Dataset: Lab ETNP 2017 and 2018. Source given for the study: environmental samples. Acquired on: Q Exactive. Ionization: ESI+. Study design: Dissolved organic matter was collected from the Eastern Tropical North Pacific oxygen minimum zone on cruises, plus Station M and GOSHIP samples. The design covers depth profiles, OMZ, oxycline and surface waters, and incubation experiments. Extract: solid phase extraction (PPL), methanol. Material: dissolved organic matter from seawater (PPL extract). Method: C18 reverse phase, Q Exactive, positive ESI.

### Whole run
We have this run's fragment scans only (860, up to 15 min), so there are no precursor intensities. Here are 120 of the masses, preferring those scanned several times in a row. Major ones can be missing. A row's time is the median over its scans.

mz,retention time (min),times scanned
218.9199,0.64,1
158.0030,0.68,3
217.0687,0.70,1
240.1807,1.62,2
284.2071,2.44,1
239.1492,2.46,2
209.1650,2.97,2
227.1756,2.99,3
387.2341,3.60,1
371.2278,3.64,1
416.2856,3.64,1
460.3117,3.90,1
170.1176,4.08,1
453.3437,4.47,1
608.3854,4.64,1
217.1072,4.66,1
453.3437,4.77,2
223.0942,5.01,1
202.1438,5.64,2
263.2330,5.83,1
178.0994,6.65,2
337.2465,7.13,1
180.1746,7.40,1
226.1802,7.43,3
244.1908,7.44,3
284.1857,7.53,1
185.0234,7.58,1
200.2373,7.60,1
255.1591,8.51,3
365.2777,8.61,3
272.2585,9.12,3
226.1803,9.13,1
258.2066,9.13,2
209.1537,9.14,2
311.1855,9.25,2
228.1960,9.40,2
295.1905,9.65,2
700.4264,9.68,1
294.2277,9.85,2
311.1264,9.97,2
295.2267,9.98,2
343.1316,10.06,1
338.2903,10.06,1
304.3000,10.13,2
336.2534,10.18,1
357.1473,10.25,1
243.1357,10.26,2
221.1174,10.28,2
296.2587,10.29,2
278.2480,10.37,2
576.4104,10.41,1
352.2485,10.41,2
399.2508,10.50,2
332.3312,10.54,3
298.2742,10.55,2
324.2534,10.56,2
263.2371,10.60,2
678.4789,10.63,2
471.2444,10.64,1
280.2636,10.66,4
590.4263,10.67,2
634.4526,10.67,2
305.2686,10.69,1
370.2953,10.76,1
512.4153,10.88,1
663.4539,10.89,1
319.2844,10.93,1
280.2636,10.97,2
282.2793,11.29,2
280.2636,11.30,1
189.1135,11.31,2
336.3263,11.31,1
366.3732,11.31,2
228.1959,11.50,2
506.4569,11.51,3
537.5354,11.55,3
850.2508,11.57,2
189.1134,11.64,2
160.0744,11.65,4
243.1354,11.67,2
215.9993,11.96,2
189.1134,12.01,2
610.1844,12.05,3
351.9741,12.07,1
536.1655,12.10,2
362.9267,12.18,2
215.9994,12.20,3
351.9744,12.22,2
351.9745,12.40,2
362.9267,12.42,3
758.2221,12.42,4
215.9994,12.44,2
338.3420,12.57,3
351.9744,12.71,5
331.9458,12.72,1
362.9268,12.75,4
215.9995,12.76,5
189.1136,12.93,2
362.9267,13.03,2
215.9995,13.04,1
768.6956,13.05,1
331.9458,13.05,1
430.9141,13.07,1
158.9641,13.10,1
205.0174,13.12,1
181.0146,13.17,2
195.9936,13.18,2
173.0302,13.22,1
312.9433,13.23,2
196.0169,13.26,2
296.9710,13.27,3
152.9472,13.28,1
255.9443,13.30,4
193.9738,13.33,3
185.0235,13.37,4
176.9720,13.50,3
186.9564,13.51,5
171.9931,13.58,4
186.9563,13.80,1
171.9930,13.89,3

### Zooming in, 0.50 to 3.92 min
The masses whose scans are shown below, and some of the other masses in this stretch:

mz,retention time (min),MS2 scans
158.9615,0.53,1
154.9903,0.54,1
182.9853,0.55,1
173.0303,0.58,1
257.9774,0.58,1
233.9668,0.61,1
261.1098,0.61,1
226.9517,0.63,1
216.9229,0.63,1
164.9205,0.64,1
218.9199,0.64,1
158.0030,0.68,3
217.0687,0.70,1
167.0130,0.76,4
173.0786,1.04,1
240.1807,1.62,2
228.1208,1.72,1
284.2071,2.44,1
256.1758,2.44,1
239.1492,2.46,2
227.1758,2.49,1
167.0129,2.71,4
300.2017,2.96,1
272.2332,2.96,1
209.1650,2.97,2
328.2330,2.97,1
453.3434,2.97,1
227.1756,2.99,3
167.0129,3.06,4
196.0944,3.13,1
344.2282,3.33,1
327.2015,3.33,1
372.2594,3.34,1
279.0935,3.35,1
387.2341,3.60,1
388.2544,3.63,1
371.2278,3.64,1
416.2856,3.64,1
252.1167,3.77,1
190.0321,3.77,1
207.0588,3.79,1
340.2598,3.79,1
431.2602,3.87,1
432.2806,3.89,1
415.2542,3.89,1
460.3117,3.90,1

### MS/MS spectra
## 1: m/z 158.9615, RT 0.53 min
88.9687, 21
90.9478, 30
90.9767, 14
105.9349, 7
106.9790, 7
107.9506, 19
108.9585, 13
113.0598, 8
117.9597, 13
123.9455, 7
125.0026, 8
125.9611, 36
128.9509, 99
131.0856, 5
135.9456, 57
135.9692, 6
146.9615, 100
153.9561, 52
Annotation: Likely salt cluster ion. Confidence 0.80.

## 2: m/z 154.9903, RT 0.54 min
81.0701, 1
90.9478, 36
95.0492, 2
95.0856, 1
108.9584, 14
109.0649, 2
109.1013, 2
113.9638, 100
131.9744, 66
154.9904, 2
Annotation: Reads as iron adduct ion (FeC4H7N2O+). Confidence 0.92.

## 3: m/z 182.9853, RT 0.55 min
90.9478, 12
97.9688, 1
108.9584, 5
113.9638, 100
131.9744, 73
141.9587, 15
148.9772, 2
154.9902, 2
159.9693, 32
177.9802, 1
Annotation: Likely inorganic or metal-containing ion. Confidence 0.80.

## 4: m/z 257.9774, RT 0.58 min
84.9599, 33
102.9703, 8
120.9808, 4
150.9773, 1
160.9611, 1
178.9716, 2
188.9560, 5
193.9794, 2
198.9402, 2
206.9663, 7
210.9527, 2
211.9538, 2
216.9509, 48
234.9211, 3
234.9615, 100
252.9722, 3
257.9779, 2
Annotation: Likely inorganic or metal-containing ion. Confidence 0.80.

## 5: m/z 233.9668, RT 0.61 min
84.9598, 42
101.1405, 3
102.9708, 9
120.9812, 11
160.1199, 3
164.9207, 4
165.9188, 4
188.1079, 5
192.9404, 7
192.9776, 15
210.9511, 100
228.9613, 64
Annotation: Likely inorganic or metal-containing ion. Confidence 0.80.

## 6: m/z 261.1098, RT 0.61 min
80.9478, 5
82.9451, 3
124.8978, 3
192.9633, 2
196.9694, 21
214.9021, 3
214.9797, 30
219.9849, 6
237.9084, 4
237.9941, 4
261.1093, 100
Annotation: Ion formula probably C13H18NaO4+. Another ion of the same compound would help confirm this.

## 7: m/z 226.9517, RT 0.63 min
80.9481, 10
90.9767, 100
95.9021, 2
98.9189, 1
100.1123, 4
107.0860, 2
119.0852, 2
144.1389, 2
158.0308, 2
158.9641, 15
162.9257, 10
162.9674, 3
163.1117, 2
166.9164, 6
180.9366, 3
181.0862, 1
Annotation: Likely salt cluster ion. Confidence 0.80.

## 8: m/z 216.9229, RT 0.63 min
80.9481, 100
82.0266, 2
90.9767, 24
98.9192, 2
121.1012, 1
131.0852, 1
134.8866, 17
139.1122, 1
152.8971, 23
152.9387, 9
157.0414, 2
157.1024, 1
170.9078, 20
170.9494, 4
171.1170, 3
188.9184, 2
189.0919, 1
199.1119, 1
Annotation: Likely inorganic or metal-containing ion. A better scan would help confirm this. Confidence 0.78.

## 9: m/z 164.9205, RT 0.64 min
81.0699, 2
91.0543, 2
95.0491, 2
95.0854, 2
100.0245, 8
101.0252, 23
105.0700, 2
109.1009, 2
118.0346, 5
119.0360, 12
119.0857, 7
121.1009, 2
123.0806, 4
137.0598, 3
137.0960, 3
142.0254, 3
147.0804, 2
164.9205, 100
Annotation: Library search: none. No formula scored well.

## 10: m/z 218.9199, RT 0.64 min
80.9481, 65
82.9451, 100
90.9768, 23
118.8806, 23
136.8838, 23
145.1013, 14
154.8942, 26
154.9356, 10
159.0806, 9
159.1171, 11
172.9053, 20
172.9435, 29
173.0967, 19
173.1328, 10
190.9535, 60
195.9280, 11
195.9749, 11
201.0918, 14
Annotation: Likely inorganic or metal-containing ion. A better scan would help confirm this. Confidence 0.78.

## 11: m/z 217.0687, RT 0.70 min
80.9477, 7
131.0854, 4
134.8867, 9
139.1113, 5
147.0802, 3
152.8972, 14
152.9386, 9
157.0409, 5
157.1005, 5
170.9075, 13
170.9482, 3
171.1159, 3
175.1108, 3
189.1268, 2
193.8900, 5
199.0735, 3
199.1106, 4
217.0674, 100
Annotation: Ion formula probably C7H14NaO6+. A better scan would help confirm this.

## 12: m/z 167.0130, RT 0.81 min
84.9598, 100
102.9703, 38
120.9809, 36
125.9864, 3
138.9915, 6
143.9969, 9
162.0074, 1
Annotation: Likely inorganic or metal-containing ion. Confidence 0.80.

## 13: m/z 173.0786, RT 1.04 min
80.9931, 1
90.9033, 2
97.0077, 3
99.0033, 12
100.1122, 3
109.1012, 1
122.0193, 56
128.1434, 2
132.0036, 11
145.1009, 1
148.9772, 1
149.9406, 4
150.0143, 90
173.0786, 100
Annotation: Ion formula probably C6H14NaO4+. A better scan would help confirm this. Some main peaks are unassigned, so the spectrum may be mixed.

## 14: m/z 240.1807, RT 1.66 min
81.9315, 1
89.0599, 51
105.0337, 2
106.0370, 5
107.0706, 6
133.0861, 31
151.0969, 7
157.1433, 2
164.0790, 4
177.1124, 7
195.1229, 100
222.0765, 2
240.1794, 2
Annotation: [M+NH4]+ of C10H22O5, probably 3,6,9,12-Tetraoxatetradecan-1-ol, CCOCCOCCOCCOCCO. Confidence 0.72.
Chance of each structure for C10H22O5 [M+NH4]+:
  3,6,9,12-Tetraoxatetradecan-1-ol, CCOCCOCCOCCOCCO: 0.72
  not listed: 0.28
Peak assignments:
  m/z 240.1794 precursor
  m/z 195.1229 C8H19O5+ (C2H7N lost)
  m/z 177.1124 C8H17O4+
  m/z 151.0969 C6H15O4+ (C4H11NO lost)
  m/z 107.0706 C4H11O3+
  m/z 89.0599 C4H9O2+

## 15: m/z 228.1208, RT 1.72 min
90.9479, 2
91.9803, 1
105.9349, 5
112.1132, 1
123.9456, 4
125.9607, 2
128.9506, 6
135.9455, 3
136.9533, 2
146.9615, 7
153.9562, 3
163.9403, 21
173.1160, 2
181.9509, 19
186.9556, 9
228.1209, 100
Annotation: Likely inorganic or metal-containing ion. Confidence 0.80.

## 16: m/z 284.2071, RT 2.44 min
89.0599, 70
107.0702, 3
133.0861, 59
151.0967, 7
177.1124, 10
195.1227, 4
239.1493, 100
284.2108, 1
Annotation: Tentatively 3,6,9,12,15-Pentaoxaheptadecan-1-ol, CCOCCOCCOCCOCCOCCO (C12H26O6, [M+NH4]+). Confidence 0.55.
Chance of each structure for C12H26O6 [M+NH4]+:
  3,6,9,12,15-Pentaoxaheptadecan-1-ol, CCOCCOCCOCCOCCOCCO: 0.55
  not listed: 0.45
Peak assignments:
  m/z 239.1493 C10H23O6+ (C2H7N lost)
  m/z 195.1227 C8H19O5+ (C4H11NO lost)
  m/z 151.0967 C6H15O4+
  m/z 133.0861 C6H13O3+
  m/z 89.0599 C4H9O2+

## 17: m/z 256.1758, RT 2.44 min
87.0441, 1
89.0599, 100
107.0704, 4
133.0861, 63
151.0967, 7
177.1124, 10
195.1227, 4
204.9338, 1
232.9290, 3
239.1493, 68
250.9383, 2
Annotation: Best structure, with high confidence: pentaethylene glycol, OCCOCCOCCOCCOCCO (C10H22O6, [M+NH4]+). Confidence 0.91. Likely class: Organooxygen compounds.
Chance of each structure for C10H22O6 [M+NH4]+:
  pentaethylene glycol, OCCOCCOCCOCCOCCO: 0.91
  not listed: 0.09
Peak assignments:
  m/z 239.1493 C10H23O6+ (NH3 lost)
  m/z 195.1227 C8H19O5+ (C2H7NO lost)
  m/z 177.1124 C8H17O4+
  m/z 151.0967 C6H15O4+
  m/z 133.0861 C6H13O3+
  m/z 89.0599 C4H9O2+

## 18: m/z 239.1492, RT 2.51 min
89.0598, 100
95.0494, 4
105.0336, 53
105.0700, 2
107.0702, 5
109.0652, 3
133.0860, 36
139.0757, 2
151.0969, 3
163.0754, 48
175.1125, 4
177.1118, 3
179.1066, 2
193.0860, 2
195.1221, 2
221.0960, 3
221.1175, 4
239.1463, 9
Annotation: Elutes with scan 17, and together they fit one molecule, C10H22O6, as [M+NH4]+ there and [M+H]+ here. Tentatively pentaethylene glycol, OCCOCCOCCOCCOCCO (C10H22O6, [M+H]+). Confidence 0.63. Likely class: Organooxygen compounds.
Chance of each structure for C10H22O6 [M+H]+:
  pentaethylene glycol, OCCOCCOCCOCCOCCO: 0.63
  not listed: 0.37
Peak assignments:
  m/z 133.0860 C6H13O3+
  m/z 107.0702 C4H11O3+
  m/z 105.0336 C7H5O+
  m/z 89.0598 C4H9O2+

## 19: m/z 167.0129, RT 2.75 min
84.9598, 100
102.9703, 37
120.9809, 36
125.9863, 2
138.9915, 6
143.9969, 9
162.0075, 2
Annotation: Likely inorganic or metal-containing ion. Confidence 0.80.

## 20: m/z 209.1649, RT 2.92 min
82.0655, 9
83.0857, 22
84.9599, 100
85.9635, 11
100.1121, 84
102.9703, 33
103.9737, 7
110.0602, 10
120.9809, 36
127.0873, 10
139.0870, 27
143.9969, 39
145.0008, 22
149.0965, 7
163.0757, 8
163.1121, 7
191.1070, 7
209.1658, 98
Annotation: Ion formula C12H21N2O+; adduct and structure open.

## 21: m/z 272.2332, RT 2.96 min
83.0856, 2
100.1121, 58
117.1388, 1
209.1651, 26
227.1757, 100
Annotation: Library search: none. Ranked ion formulas (unconfirmed): C14H30N3O2+ 0.83. The first would be C14H29N3O2 as [M+H]+. Under C14H30N3O2+: fragments: 227.1757 C12H23N2O2+, 209.1651 C12H21N2O+, 100.1121 C6H14N+. Neutral losses: C2H7N to 227.1757.

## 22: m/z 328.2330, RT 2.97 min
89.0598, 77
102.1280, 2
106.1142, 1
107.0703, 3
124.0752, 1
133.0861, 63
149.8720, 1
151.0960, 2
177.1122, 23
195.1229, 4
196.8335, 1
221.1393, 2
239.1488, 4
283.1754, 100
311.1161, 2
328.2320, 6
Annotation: Tentatively CCOCCOCCOCCOCCOCCOCCO (C14H30O7, [M+NH4]+). Confidence 0.63. Likely class: Organooxygen compounds.
Chance of each structure for C14H30O7 [M+NH4]+:
  CCOCCOCCOCCOCCOCCOCCO: 0.63
  not listed: 0.37
Peak assignments:
  m/z 328.2320 precursor
  m/z 283.1754 C12H27O7+ (C2H7N lost)
  m/z 239.1488 C10H23O6+ (C4H11NO lost)
  m/z 177.1122 C8H17O4+
  m/z 133.0861 C6H13O3+
  m/z 89.0598 C4H9O2+

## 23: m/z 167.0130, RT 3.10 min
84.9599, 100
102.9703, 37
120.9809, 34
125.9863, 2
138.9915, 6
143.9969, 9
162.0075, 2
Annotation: Likely inorganic or metal-containing ion. Confidence 0.80.

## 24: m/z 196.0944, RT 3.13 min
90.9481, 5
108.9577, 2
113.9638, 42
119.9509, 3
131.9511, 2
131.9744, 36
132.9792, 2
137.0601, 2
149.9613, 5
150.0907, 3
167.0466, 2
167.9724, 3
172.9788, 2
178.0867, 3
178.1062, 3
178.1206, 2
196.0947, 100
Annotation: Likely inorganic or metal-containing ion. Confidence 0.80.

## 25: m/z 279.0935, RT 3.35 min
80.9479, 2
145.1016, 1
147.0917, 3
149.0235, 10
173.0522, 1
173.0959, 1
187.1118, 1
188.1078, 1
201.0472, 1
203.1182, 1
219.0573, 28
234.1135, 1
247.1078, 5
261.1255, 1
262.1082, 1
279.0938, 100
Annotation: Ion formula probably C18H16OP+. A better scan would help confirm this.

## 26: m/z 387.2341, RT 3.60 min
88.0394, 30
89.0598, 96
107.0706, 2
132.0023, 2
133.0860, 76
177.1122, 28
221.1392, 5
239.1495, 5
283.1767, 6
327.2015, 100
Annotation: Likely formula C15H31NO9 ([M+NH4]+, ion C15H35N2O9+). Confidence 0.82.
Chance of each structure for C15H31NO9 [M+NH4]+:
  NC(=O)OCCOCCOCCOCCOCCOCCOCCO (in silico): 0.20
  not listed: 0.80
Peak assignments:
  m/z 327.2015 C14H31O8+ (CH4N2O lost)
  m/z 239.1495 C10H23O6+
  m/z 221.1392 C10H21O5+
  m/z 177.1122 C8H17O4+
  m/z 133.0860 C6H13O3+
  m/z 89.0598 C4H9O2+
  m/z 88.0394 C3H6NO2+

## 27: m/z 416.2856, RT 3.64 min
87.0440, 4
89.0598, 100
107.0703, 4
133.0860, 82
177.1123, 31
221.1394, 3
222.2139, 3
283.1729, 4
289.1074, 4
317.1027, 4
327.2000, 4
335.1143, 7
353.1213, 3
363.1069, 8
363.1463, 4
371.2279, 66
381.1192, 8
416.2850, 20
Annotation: Likely formula C18H38O9 ([M+NH4]+, ion C18H42NO9+). Confidence 0.82. Likely class: Organooxygen compounds.
Chance of each structure for C18H38O9 [M+NH4]+:
  3,6,9,12,15,18,21,24-octaoxahexacosan-1-ol, CCOCCOCCOCCOCCOCCOCCOCCOCCO: 0.41
  not listed: 0.59
Peak assignments:
  m/z 416.2850 precursor
  m/z 371.2279 C16H35O9+ (C2H7N lost)
  m/z 177.1123 C8H17O4+
  m/z 133.0860 C6H13O3+
  m/z 89.0598 C4H9O2+
  m/z 87.0440 C4H7O2+

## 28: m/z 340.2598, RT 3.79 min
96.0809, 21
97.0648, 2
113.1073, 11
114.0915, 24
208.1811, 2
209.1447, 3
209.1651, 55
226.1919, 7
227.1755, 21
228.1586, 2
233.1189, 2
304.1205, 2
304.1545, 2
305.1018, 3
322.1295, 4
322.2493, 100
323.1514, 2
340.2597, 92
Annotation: [M+H]+ of C18H33N3O3, probably O=C1CCCCCNC(=O)CCCCCNC(=O)CCCCCN1. Confidence 0.74. Likely class: Lactams.
Chance of each structure for C18H33N3O3 [M+H]+:
  O=C1CCCCCNC(=O)CCCCCNC(=O)CCCCCN1: 0.74
  not listed: 0.26
Peak assignments:
  m/z 340.2597 precursor
  m/z 322.2493 C18H32N3O2+ (H2O lost)
  m/z 227.1755 C12H23N2O2+
  m/z 226.1919 C12H24N3O+
  m/z 209.1651 C12H21N2O+
  m/z 114.0915 C6H12NO+
  m/z 113.1073 C6H13N2+
  m/z 96.0809 C6H10N+

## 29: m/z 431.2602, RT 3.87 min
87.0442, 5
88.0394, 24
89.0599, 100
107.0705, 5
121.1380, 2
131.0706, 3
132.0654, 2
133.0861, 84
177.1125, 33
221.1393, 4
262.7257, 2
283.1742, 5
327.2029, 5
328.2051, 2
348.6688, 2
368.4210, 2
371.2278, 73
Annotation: Likely formula C17H35NO10 ([M+NH4]+, ion C17H39N2O10+). Confidence 0.80.
Chance of each structure for C17H35NO10 [M+NH4]+:
  NC(=O)OCCOCCOCCOCCOCCOCCOCCOCCO (in silico): 0.22
  not listed: 0.78
Peak assignments:
  m/z 371.2278 C16H35O9+ (CH4N2O lost)
  m/z 221.1393 C10H21O5+
  m/z 177.1125 C8H17O4+
  m/z 133.0861 C6H13O3+
  m/z 107.0705 C4H11O3+
  m/z 89.0599 C4H9O2+
  m/z 88.0394 C3H6NO2+
  m/z 87.0442 C4H7O2+

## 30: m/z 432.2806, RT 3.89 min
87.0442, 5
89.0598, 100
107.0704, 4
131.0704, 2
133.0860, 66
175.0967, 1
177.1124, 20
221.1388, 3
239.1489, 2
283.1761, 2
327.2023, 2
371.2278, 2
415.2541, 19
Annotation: [M+NH4]+ of C18H38O10, probably Nonaethylene glycol, OCCOCCOCCOCCOCCOCCOCCOCCOCCO. Confidence 0.88. Likely class: Organooxygen compounds.
Chance of each structure for C18H38O10 [M+NH4]+:
  Nonaethylene glycol, OCCOCCOCCOCCOCCOCCOCCOCCOCCO: 0.88
  not listed: 0.12
Peak assignments:
  m/z 415.2541 C18H39O10+ (NH3 lost)
  m/z 177.1124 C8H17O4+
  m/z 133.0860 C6H13O3+
  m/z 89.0598 C4H9O2+
  m/z 87.0442 C4H7O2+

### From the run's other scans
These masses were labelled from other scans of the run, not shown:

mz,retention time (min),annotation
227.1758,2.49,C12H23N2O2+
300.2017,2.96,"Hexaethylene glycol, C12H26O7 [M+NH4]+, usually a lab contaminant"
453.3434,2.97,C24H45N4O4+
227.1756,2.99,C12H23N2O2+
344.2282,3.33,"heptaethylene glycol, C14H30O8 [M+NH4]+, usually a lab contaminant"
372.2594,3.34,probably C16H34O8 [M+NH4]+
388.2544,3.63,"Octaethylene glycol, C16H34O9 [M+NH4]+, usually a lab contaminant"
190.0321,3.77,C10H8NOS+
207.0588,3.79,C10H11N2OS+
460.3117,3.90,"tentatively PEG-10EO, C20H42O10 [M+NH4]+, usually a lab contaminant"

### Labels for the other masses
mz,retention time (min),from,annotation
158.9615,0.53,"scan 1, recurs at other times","probably a salt cluster ion (perhaps background, or a peak's tail)"
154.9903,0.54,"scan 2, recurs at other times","probably an iron adduct ion (perhaps background, or a peak's tail)"
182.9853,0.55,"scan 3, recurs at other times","probably an inorganic or metal-containing ion (perhaps background, or a peak's tail)"
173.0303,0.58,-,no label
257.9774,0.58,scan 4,probably an inorganic or metal-containing ion
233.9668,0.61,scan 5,probably an inorganic or metal-containing ion
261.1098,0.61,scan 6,tentatively C13H18NaO4+
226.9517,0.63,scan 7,probably a salt cluster ion
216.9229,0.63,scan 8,probably an inorganic or metal-containing ion
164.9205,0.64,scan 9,no label
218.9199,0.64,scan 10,probably an inorganic or metal-containing ion
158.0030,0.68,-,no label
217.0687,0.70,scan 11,tentatively C7H14NaO6+
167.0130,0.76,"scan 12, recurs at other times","probably an inorganic or metal-containing ion (perhaps background, or a peak's tail)"
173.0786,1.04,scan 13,tentatively C6H14NaO4+ (the spectrum may be mixed)
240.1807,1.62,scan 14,"likely 3,6,9,12-Tetraoxatetradecan-1-ol, C10H22O5 [M+NH4]+, usually a lab contaminant"
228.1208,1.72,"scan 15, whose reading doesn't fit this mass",no label
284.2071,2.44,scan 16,"tentatively 3,6,9,12,15-Pentaoxaheptadecan-1-ol, C12H26O6 [M+NH4]+, usually a lab contaminant"
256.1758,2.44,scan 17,"pentaethylene glycol, C10H22O6 [M+NH4]+, usually a lab contaminant"
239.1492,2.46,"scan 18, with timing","probably [M+H]+ of the molecule that gives 256.1758 (pentaethylene glycol), usually a lab contaminant"
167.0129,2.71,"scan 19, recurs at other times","probably an inorganic or metal-containing ion (perhaps background, or a peak's tail)"
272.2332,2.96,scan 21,no label
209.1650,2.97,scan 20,probably C12H21N2O+
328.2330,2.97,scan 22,"tentatively CCOCCOCCOCCOCCOCCOCCO, C14H30O7 [M+NH4]+, usually a lab contaminant"
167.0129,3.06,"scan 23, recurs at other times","probably an inorganic or metal-containing ion (perhaps background, or a peak's tail)"
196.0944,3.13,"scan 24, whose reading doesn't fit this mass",no label
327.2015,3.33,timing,"probably [M+H]+ of the molecule that gives 344.2282 (heptaethylene glycol), usually a lab contaminant"
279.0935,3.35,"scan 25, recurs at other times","tentatively C18H16OP+ (perhaps background, or a peak's tail)"
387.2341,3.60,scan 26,probably C15H31NO9 [M+NH4]+
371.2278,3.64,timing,"probably [M+H]+ of the molecule that gives 388.2544 (Octaethylene glycol), usually a lab contaminant"
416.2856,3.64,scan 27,probably C18H38O9 [M+NH4]+
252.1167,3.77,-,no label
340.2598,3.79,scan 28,"likely O=C1CCCCCNC(=O)CCCCCNC(=O)CCCCCN1, C18H33N3O3 [M+H]+, usually a lab contaminant"
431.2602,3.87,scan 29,probably C17H35NO10 [M+NH4]+
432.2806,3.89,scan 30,"likely Nonaethylene glycol, C18H38O10 [M+NH4]+, usually a lab contaminant"
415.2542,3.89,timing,"probably [M+H]+ of the molecule that gives 432.2806 (likely Nonaethylene glycol), usually a lab contaminant"

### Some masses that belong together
- At 2.44 min, 2 masses probably come from one molecule, pentaethylene glycol (C10H22O6), usually a lab contaminant: 256.1758 [M+NH4]+ and 239.1492 [M+H]+.
- At 3.33 min, 2 masses probably come from one molecule, heptaethylene glycol (C14H30O8), usually a lab contaminant: 344.2282 [M+NH4]+ and 327.2015 [M+H]+.
- At 3.63 min, 2 masses probably come from one molecule, Octaethylene glycol (C16H34O9), usually a lab contaminant: 388.2544 [M+NH4]+ and 371.2278 [M+H]+.
- At 3.89 min, 2 masses probably come from one molecule, likely Nonaethylene glycol (C18H38O10), usually a lab contaminant: 432.2806 [M+NH4]+ and 415.2542 [M+H]+.